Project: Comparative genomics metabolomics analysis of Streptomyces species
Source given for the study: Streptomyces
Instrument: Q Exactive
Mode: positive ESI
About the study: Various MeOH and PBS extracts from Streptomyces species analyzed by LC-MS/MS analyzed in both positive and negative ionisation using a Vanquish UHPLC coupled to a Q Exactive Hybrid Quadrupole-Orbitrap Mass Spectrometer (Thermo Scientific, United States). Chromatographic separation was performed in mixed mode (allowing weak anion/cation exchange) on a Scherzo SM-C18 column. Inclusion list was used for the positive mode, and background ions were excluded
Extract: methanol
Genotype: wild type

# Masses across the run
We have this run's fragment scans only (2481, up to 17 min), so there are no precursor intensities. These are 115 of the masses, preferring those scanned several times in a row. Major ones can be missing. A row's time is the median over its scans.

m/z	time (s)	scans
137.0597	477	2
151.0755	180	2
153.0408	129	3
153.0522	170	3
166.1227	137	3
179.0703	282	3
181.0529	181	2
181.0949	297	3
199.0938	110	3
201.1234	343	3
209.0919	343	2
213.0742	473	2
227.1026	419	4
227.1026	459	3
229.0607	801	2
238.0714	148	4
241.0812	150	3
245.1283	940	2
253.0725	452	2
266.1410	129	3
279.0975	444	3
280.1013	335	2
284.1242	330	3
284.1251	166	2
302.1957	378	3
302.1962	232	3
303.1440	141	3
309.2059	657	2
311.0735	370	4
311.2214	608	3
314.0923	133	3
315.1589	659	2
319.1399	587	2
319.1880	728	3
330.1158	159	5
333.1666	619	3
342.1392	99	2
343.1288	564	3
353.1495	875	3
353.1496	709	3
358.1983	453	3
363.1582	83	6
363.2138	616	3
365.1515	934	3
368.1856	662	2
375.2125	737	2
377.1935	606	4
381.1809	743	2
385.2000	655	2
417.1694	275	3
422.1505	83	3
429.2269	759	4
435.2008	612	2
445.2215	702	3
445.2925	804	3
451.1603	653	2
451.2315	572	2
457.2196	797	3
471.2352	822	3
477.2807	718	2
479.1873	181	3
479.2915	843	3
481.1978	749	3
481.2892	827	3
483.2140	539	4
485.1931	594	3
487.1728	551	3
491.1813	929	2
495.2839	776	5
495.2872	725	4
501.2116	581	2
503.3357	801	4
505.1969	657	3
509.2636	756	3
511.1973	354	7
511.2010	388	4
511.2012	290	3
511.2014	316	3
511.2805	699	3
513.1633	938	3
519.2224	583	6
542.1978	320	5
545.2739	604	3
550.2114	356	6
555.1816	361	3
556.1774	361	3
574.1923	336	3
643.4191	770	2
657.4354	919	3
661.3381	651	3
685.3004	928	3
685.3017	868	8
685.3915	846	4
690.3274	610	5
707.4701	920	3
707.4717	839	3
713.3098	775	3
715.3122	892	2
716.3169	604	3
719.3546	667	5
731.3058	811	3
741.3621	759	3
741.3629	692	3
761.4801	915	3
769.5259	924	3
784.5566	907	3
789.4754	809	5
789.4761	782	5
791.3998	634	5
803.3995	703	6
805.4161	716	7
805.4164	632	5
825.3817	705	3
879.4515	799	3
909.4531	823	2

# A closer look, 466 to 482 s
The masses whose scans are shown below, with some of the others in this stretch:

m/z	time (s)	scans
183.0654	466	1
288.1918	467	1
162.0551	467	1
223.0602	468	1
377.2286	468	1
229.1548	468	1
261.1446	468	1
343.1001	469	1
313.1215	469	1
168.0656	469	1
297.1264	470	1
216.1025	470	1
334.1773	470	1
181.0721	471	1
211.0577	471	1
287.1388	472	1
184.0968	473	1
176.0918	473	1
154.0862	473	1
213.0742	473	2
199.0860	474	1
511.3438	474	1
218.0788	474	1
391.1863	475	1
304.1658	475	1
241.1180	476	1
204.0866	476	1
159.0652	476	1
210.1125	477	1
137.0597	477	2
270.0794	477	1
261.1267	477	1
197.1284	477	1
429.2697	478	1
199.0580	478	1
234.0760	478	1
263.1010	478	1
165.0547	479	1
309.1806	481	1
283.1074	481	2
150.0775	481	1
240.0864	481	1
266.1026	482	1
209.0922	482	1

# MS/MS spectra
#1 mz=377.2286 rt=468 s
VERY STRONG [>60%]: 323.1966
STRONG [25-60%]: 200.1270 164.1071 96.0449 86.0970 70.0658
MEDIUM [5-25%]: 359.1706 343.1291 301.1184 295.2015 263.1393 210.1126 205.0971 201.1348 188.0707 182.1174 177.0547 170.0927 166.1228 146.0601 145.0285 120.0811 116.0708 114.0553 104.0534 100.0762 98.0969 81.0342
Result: Precursor loses 3 H2O to 323.1966. Small ions: 170.0927 C7H12N3O2+, 166.1228 C10H16NO+, 164.1071 C10H14NO+, 120.0811 C8H10N+, 116.0708 C5H10NO2+, 114.0553 C5H8NO2+, 100.0762 C5H10NO+, 98.0969 C6H12N+, 96.0449 C5H6NO+, 86.0970 C5H12N+. No formula scored well. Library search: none.

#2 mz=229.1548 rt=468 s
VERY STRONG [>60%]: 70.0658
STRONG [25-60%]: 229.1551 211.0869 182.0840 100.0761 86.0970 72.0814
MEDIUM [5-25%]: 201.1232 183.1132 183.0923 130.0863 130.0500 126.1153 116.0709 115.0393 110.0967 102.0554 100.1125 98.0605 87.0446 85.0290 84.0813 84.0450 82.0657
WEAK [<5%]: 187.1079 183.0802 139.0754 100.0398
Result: C11H21N2O3+; most likely C11H20N2O3 as [M+H]+. No structure assigned. Class: Carboxylic acids and derivatives.
Peaks: 229.1551 precursor; 201.1232 C9H17N2O3+ loss of C2H4; 187.1079 C8H15N2O3+ loss of C3H6; 183.1132 C9H15N2O2+ loss of C2H6O; 139.0754 C8H11O2+ loss of C3H10N2O; 130.0863 C6H12NO2+ loss of C5H9NO; 130.0500 C5H8NO3+ loss of C6H13N; 116.0709 C5H10NO2+; 115.0393 C5H7O3+; 110.0967 C7H12N+; 102.0554 C4H8NO2+; 100.1125 C6H14N+; 100.0761 C5H10NO+; 100.0398 C4H6NO2+; 98.0605 C5H8NO+; 87.0446 C4H7O2+; 86.0970 C5H12N+; 85.0290 C4H5O2+; 84.0813 C5H10N+; 84.0450 C4H6NO+; 82.0657 C5H8N+; 72.0814 C4H10N+; 70.0658 C4H8N+

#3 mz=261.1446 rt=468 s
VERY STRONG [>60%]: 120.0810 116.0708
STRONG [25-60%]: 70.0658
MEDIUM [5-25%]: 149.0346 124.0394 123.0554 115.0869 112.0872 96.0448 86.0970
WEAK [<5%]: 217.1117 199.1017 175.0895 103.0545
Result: Composition C11H21N2O5+; not identified further. Class: Carboxylic acids and derivatives.
Peaks: 124.0394 C6H6NO2+; 123.0554 C6H7N2O+; 120.0810 C8H10N+; 116.0708 C5H10NO2+; 115.0869 C5H11N2O+; 103.0545 C8H7+; 96.0448 C5H6NO+; 86.0970 C5H12N+; 70.0658 C4H8N+

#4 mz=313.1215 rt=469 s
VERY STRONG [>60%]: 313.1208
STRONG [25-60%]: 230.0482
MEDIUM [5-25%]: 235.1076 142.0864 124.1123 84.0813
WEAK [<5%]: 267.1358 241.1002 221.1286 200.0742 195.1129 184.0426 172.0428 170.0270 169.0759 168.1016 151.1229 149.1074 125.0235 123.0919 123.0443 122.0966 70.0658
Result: C14H21N2O4S+ fits the precursor's mass; [M+H]+ of C14H20N2O4S. Structure not assigned.
Peaks: 313.1208 precursor; 241.1002 C11H17N2O2S+ loss of C3H4O2; 235.1076 C12H15N2O3+ loss of C2H6OS; 230.0482 C9H12NO4S+ loss of C5H9N; 200.0742 C9H14NO2S+; 195.1129 C10H15N2O2+; 184.0426 C8H10NO2S+; 172.0428 C7H10NO2S+; 170.0270 C7H8NO2S+; 169.0759 C11H9N2+; 168.1016 C9H14NO2+; 149.1074 C9H13N2+; 142.0864 C7H12NO2+; 125.0235 C6H5O3+; 124.1123 C8H14N+; 123.0919 C7H11N2+; 123.0443 C7H7O2+; 84.0813 C5H10N+

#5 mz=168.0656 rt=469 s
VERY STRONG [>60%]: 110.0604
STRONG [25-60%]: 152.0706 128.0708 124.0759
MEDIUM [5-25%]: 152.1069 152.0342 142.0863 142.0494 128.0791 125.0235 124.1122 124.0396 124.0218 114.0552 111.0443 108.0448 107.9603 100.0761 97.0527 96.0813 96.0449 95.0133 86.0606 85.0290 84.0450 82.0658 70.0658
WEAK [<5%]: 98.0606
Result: Composition C8H10NO3+; not identified further.
Peaks: 152.0342 C7H6NO3+ loss of CH4; 142.0494 C6H8NO3+ loss of C2H2; 125.0235 C6H5O3+ loss of C2H5N; 124.0759 C7H10NO+ loss of CO2; 124.0396 C6H6NO2+ loss of C2H4O; 114.0552 C5H8NO2+ loss of C3H2O; 111.0443 C6H7O2+ loss of C2H3NO; 110.0604 C6H8NO+ loss of C2H2O2; 108.0448 C6H6NO+ loss of C2H4O2; 98.0606 C5H8NO+ loss of C3H2O2; 96.0813 C6H10N+ loss of C2O3; 96.0449 C5H6NO+ loss of C3H4O2; 95.0133 C5H3O2+ loss of C3H7NO; 86.0606 C4H8NO+ loss of C4H2O2; 85.0290 C4H5O2+ loss of C4H5NO; 84.0450 C4H6NO+ loss of C4H4O2; 82.0658 C5H8N+ loss of C3H2O3; 70.0658 C4H8N+ loss of C4H2O3

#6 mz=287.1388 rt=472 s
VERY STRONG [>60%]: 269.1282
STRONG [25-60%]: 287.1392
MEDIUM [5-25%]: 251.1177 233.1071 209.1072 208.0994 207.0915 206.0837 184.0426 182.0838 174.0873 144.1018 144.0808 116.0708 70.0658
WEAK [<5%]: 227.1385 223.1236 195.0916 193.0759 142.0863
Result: C16H19N2O3+; most likely C16H18N2O3 as [M+H]+. No structure assigned.
Peaks: 287.1392 precursor; 269.1282 C16H17N2O2+ loss of H2O; 251.1177 C16H15N2O+ loss of 2 H2O; 233.1071 C16H13N2+ loss of 3 H2O; 223.1236 C15H15N2+ loss of CH2O2 + H2O; 209.1072 C14H13N2+ loss of C2H6O3; 208.0994 C14H12N2+•; 207.0915 C14H11N2+; 195.0916 C13H11N2+ loss of C3H8O3; 193.0759 C13H9N2+; 144.1018 C7H14NO2+; 144.0808 C10H10N+; 116.0708 C5H10NO2+; 70.0658 C4H8N+

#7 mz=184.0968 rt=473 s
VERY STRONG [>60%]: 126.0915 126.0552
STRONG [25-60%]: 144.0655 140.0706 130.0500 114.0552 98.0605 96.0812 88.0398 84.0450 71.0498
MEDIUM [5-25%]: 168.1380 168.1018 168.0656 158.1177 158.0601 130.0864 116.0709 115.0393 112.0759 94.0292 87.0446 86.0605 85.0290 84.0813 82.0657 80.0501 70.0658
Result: Composition C9H14NO3+; not identified further.
Peaks: 168.0656 C8H10NO3+ loss of CH4; 144.0655 C6H10NO3+ loss of C3H4; 140.0706 C7H10NO2+ loss of C2H4O; 130.0864 C6H12NO2+ loss of C3H2O; 130.0500 C5H8NO3+ loss of C4H6; 126.0915 C7H12NO+ loss of C2H2O2; 126.0552 C6H8NO2+ loss of C3H6O; 116.0709 C5H10NO2+ loss of C4H4O; 115.0393 C5H7O3+ loss of C4H7N; 114.0552 C5H8NO2+ loss of C4H6O; 112.0759 C6H10NO+ loss of C3H4O2; 98.0605 C5H8NO+ loss of C4H6O2; 96.0812 C6H10N+ loss of C3H4O3; 94.0292 C5H4NO+ loss of C4H10O2; 88.0398 C3H6NO2+ loss of C6H8O; 87.0446 C4H7O2+ loss of C5H7NO; 86.0605 C4H8NO+ loss of C5H6O2; 85.0290 C4H5O2+ loss of C5H9NO; 84.0813 C5H10N+; 84.0450 C4H6NO+; 82.0657 C5H8N+; 80.0501 C5H6N+; 71.0498 C4H7O+; 70.0658 C4H8N+

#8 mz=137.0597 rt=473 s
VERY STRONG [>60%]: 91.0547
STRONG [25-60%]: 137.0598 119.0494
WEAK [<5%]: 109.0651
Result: [M+H]+ of C8H8O2; best candidate, uncertain: Phenylacetic acid, O=C(O)Cc1ccccc1.
Chance of each structure for C8H8O2 [M+H]+: Phenylacetic acid, O=C(O)Cc1ccccc1 69%; 2'-Hydroxyacetophenone, CC(=O)c1ccccc1O 5%; 3,4-Dihydroxystyrene, C=Cc1ccc(O)c(O)c1 4%; not listed 22%
Peaks: 137.0598 precursor; 119.0494 C8H7O+ loss of H2O; 109.0651 C7H9O+ loss of CO; 91.0547 C7H7+ loss of CH2O2

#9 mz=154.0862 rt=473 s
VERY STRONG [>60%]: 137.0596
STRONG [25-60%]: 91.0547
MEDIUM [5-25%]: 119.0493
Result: Appears at about the same time as scan 8, and together they fit one molecule, C8H8O2, as [M+H]+ there and [M+NH4]+ here. So this ion is probably C8H12NO2+.
Peaks: 137.0596 C8H9O2+ loss of NH3; 119.0493 C8H7O+ loss of H2O + NH3; 91.0547 C7H7+ loss of CH5NO2

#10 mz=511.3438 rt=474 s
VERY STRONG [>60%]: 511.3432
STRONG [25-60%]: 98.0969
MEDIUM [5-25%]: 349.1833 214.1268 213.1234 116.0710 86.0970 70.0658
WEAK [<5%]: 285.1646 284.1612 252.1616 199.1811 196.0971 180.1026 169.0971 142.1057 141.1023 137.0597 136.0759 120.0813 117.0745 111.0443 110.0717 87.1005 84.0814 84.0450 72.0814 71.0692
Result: Small ions: 169.0971 C8H13N2O2+, 141.1023 C7H13N2O+, 136.0759 C8H10NO+, 120.0813 C8H10N+, 116.0710 C5H10NO2+, 111.0443 C6H7O2+, 98.0969 C6H12N+, 86.0970 C5H12N+, 84.0814 C5H10N+. No formula scored well. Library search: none.

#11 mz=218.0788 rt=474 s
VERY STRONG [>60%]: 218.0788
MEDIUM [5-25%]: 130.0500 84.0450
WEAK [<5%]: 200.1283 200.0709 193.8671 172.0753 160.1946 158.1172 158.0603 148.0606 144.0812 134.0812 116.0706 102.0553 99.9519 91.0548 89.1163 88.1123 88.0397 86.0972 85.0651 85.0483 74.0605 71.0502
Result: Composition C10H13NNaO3+; not identified further. This ion alone may not settle the call.
Peaks: 218.0788 precursor; 158.0603 C10H8NO+; 144.0812 C10H10N+; 130.0500 C5H8NO3+ loss of C5H5Na; 116.0706 C5H10NO2+; 102.0553 C4H8NO2+; 91.0548 C7H7+; 88.0397 C3H6NO2+; 85.0651 C5H9O+; 84.0450 C4H6NO+; 74.0605 C3H8NO+; 71.0502 C4H7O+

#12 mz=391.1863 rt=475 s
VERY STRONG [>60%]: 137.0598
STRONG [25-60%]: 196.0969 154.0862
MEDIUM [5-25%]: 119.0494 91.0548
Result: The ion at 196.0969 would be the monomer if this is a proton-bound dimer. Formula candidates: C20H27N2O6+ 0.88. Top candidate: [M+H]+ of C20H26N2O6. If C20H27N2O6+: assigned product ions: 196.0969 C10H14NO3+, 154.0862 C8H12NO2+, 137.0598 C8H9O2+, 119.0494 C8H7O+, 91.0548 C7H7+. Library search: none.

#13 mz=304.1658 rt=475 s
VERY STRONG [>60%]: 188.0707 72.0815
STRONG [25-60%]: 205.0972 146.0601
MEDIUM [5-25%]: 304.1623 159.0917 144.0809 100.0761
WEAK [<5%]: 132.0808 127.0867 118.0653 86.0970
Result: Val-trp, C16H21N3O3, [M+H]+, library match (level 2). SMILES CC(C)C(N)C(=O)NC(Cc1c[nH]c2ccccc12)C(=O)O. Compound class: Organic acids and derivatives > Carboxylic acids and derivatives.
Peaks: 205.0972 C11H13N2O2+ loss of C5H9NO; 188.0707 C11H10NO2+; 159.0917 C10H11N2+ tryptophan immonium; 146.0601 C9H8NO+; 144.0809 C10H10N+; 132.0808 C9H10N+; 127.0867 C6H11N2O+; 86.0970 C5H12N+; 72.0815 C4H10N+ valine immonium

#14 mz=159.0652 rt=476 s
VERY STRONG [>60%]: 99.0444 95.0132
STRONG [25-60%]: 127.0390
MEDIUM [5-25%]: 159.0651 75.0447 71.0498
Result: Composition C7H11O4+; not identified further.
Peaks: 159.0651 precursor; 127.0390 C6H7O3+ loss of CH4O; 99.0444 C5H7O2+ loss of C2H4O2; 95.0132 C5H3O2+; 75.0447 C3H7O2+ loss of C4H4O2; 71.0498 C4H7O+ loss of C3H4O3

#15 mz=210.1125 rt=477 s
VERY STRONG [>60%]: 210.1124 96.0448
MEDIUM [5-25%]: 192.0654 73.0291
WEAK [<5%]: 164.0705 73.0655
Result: Composition C11H16NO3+; not identified further.
Peaks: 210.1124 precursor; 164.0705 C9H10NO2+ loss of C2H6O; 96.0448 C5H6NO+; 73.0655 C4H9O+; 73.0291 C3H5O2+

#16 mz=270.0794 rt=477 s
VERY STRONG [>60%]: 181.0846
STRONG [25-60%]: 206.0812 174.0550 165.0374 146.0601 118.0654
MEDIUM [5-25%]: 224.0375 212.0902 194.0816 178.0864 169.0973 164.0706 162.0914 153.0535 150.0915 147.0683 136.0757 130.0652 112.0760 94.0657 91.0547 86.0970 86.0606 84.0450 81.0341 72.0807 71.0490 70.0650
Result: Small ions: 150.0915 C9H12NO+, 136.0757 C8H10NO+, 130.0652 C9H8N+, 118.0654 C8H8N+, 112.0760 C6H10NO+, 94.0657 C6H8N+, 91.0547 C7H7+, 86.0970 C5H12N+, 86.0606 C4H8NO+, 84.0450 C4H6NO+, 81.0341 C5H5O+, 72.0807 C4H10N+, 71.0490 C4H7O+, 70.0650 C4H8N+. No formula scored well. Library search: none.

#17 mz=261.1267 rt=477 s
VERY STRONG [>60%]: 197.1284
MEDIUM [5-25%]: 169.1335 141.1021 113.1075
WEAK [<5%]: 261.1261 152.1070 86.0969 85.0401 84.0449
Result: C11H21N2O3S+; most likely C11H20N2O3S as [M+H]+. No structure assigned. Class: Carboxylic acids and derivatives.
Peaks: 261.1261 precursor; 197.1284 C10H17N2O2+ loss of CH4OS; 169.1335 C9H17N2O+ loss of C2H4O2S; 141.1021 C7H13N2O+; 113.1075 C6H13N2+; 86.0969 C5H12N+; 84.0449 C4H6NO+

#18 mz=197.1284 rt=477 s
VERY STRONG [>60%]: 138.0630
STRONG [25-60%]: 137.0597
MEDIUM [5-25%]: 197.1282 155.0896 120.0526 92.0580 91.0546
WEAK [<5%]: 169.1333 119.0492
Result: C10H17N2O2+; most likely C10H16N2O2 as [M+H]+. No structure assigned. Some main peaks are unassigned, so the spectrum may be mixed.

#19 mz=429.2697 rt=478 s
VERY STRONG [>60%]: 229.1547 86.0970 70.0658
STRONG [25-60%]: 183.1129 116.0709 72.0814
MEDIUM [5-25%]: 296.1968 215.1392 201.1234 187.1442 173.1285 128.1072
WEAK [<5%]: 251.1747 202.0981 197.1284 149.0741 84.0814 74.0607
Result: C20H37N4O6+; most likely C20H36N4O6 as [M+H]+. No structure assigned.
Peaks: 296.1968 C15H26N3O3+; 229.1547 C11H21N2O3+; 215.1392 C10H19N2O3+; 202.0981 C11H12N3O+; 201.1234 C9H17N2O3+; 197.1284 C10H17N2O2+; 187.1442 C9H19N2O2+; 183.1129 C9H15N2O2+; 173.1285 C8H17N2O2+; 128.1072 C7H14NO+; 116.0709 C5H10NO2+; 86.0970 C5H12N+; 72.0814 C4H10N+; 70.0658 C4H8N+

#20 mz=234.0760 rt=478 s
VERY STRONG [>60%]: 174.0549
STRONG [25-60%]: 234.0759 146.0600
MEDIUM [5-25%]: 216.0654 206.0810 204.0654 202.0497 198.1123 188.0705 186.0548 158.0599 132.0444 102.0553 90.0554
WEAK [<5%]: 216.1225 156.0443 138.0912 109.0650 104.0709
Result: Composition C12H12NO4+; not identified further.
Peaks: 234.0759 precursor; 216.0654 C12H10NO3+ loss of H2O; 206.0810 C11H12NO3+ loss of CO; 204.0654 C11H10NO3+ loss of CH2O; 202.0497 C11H8NO3+ loss of CH4O; 188.0705 C11H10NO2+ loss of CH2O2; 186.0548 C11H8NO2+ loss of CH4O2; 174.0549 C10H8NO2+ loss of C2H4O2; 158.0599 C10H8NO+ loss of C2H4O3; 146.0600 C9H8NO+ loss of C3H4O3; 132.0444 C8H6NO+; 102.0553 C4H8NO2+

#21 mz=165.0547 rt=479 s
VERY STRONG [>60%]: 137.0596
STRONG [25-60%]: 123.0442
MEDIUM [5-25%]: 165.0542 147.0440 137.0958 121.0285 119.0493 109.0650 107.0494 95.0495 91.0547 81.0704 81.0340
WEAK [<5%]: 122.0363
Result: Composition C9H9O3+; not identified further.
Peaks: 165.0542 precursor; 147.0440 C9H7O2+ loss of H2O; 137.0596 C8H9O2+ loss of CO; 123.0442 C7H7O2+ loss of C2H2O; 121.0285 C7H5O2+ loss of C2H4O; 119.0493 C8H7O+ loss of CH2O2; 109.0650 C7H9O+ loss of C2O2; 107.0494 C7H7O+ loss of C2H2O2; 95.0495 C6H7O+ loss of C3H2O2; 91.0547 C7H7+ loss of C2H2O3; 81.0704 C6H9+ loss of C3O3; 81.0340 C5H5O+ loss of C4H4O2

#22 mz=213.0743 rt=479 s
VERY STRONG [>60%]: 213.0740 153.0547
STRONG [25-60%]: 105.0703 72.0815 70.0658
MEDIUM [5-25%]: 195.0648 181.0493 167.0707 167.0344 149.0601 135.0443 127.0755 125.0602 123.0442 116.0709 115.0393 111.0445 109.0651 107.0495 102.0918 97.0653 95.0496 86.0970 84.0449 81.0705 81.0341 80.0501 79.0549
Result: Precursor loses H2O to 195.0648, CH4O to 181.0493. Small ions: 167.0707 C9H11O3+, 153.0547 C8H9O3+, 127.0755 C7H11O2+, 125.0602 C7H9O2+, 123.0442 C7H7O2+, 115.0393 C5H7O3+, 111.0445 C6H7O2+, 109.0651 C7H9O+, 107.0495 C7H7O+, 105.0703 C8H9+, 97.0653 C6H9O+, 95.0496 C6H7O+, 84.0449 C4H6NO+, 81.0705 C6H9+. No formula scored well. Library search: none.

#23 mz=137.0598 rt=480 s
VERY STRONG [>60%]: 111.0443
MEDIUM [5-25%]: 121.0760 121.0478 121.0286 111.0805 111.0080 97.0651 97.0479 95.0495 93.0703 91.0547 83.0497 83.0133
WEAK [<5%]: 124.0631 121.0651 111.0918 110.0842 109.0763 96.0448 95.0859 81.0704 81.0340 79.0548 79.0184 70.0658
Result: Composition C8H9O2+; not identified further.
Peaks: 121.0286 C7H5O2+ loss of CH4; 111.0443 C6H7O2+ loss of C2H2; 95.0495 C6H7O+ loss of C2H2O; 93.0703 C7H9+ loss of CO2; 91.0547 C7H7+ loss of CH2O2; 83.0497 C5H7O+ loss of C3H2O; 83.0133 C4H3O2+ loss of C4H6; 81.0340 C5H5O+ loss of C3H4O; 79.0548 C6H7+ loss of C2H2O2

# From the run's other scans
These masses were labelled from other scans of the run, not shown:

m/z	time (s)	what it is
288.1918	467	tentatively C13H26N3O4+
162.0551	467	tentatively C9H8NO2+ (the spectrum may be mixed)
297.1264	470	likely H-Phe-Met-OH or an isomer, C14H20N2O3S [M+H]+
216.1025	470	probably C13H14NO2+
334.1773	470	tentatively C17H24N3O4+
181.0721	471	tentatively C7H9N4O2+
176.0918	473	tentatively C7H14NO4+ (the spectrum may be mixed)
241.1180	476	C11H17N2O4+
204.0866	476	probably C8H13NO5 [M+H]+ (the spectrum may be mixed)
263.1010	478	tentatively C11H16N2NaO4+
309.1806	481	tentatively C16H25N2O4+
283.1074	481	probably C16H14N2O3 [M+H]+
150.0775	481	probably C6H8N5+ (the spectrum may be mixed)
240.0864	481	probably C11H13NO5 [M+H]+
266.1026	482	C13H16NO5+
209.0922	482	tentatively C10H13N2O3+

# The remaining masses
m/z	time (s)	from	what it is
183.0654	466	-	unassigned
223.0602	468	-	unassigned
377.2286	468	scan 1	unassigned
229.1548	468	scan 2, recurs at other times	probably C11H20N2O3 [M+H]+ (perhaps background, or a peak's tail)
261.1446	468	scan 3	C11H21N2O5+
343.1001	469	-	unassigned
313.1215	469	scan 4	probably C14H20N2O4S [M+H]+
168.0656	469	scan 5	C8H10NO3+
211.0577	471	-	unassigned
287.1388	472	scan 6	probably C16H18N2O3 [M+H]+
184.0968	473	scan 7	C9H14NO3+
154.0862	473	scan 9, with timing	probably [M+NH4]+ of the molecule that gives 137.0597 (tentatively Phenylacetic acid)
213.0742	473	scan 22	unassigned
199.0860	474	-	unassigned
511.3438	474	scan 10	unassigned
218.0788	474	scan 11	probably C10H13NNaO3+
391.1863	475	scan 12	unassigned
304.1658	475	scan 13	putatively Val-trp, C16H21N3O3 [M+H]+
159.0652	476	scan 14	C7H11O4+
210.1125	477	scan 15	C11H16NO3+
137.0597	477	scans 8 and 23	tentatively Phenylacetic acid, C8H8O2 [M+H]+
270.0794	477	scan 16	unassigned
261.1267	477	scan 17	probably C11H20N2O3S [M+H]+
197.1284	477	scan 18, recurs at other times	probably C10H16N2O2 [M+H]+ (the spectrum may be mixed) (perhaps background, or a peak's tail)
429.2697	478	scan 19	probably C20H36N4O6 [M+H]+
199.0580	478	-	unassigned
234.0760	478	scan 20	C12H12NO4+
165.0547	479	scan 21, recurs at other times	C9H9O3+ (perhaps background, or a peak's tail)

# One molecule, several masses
- At 477 s, 2 masses probably come from one molecule, tentatively Phenylacetic acid (C8H8O2): 137.0597 [M+H]+ and 154.0862 [M+NH4]+.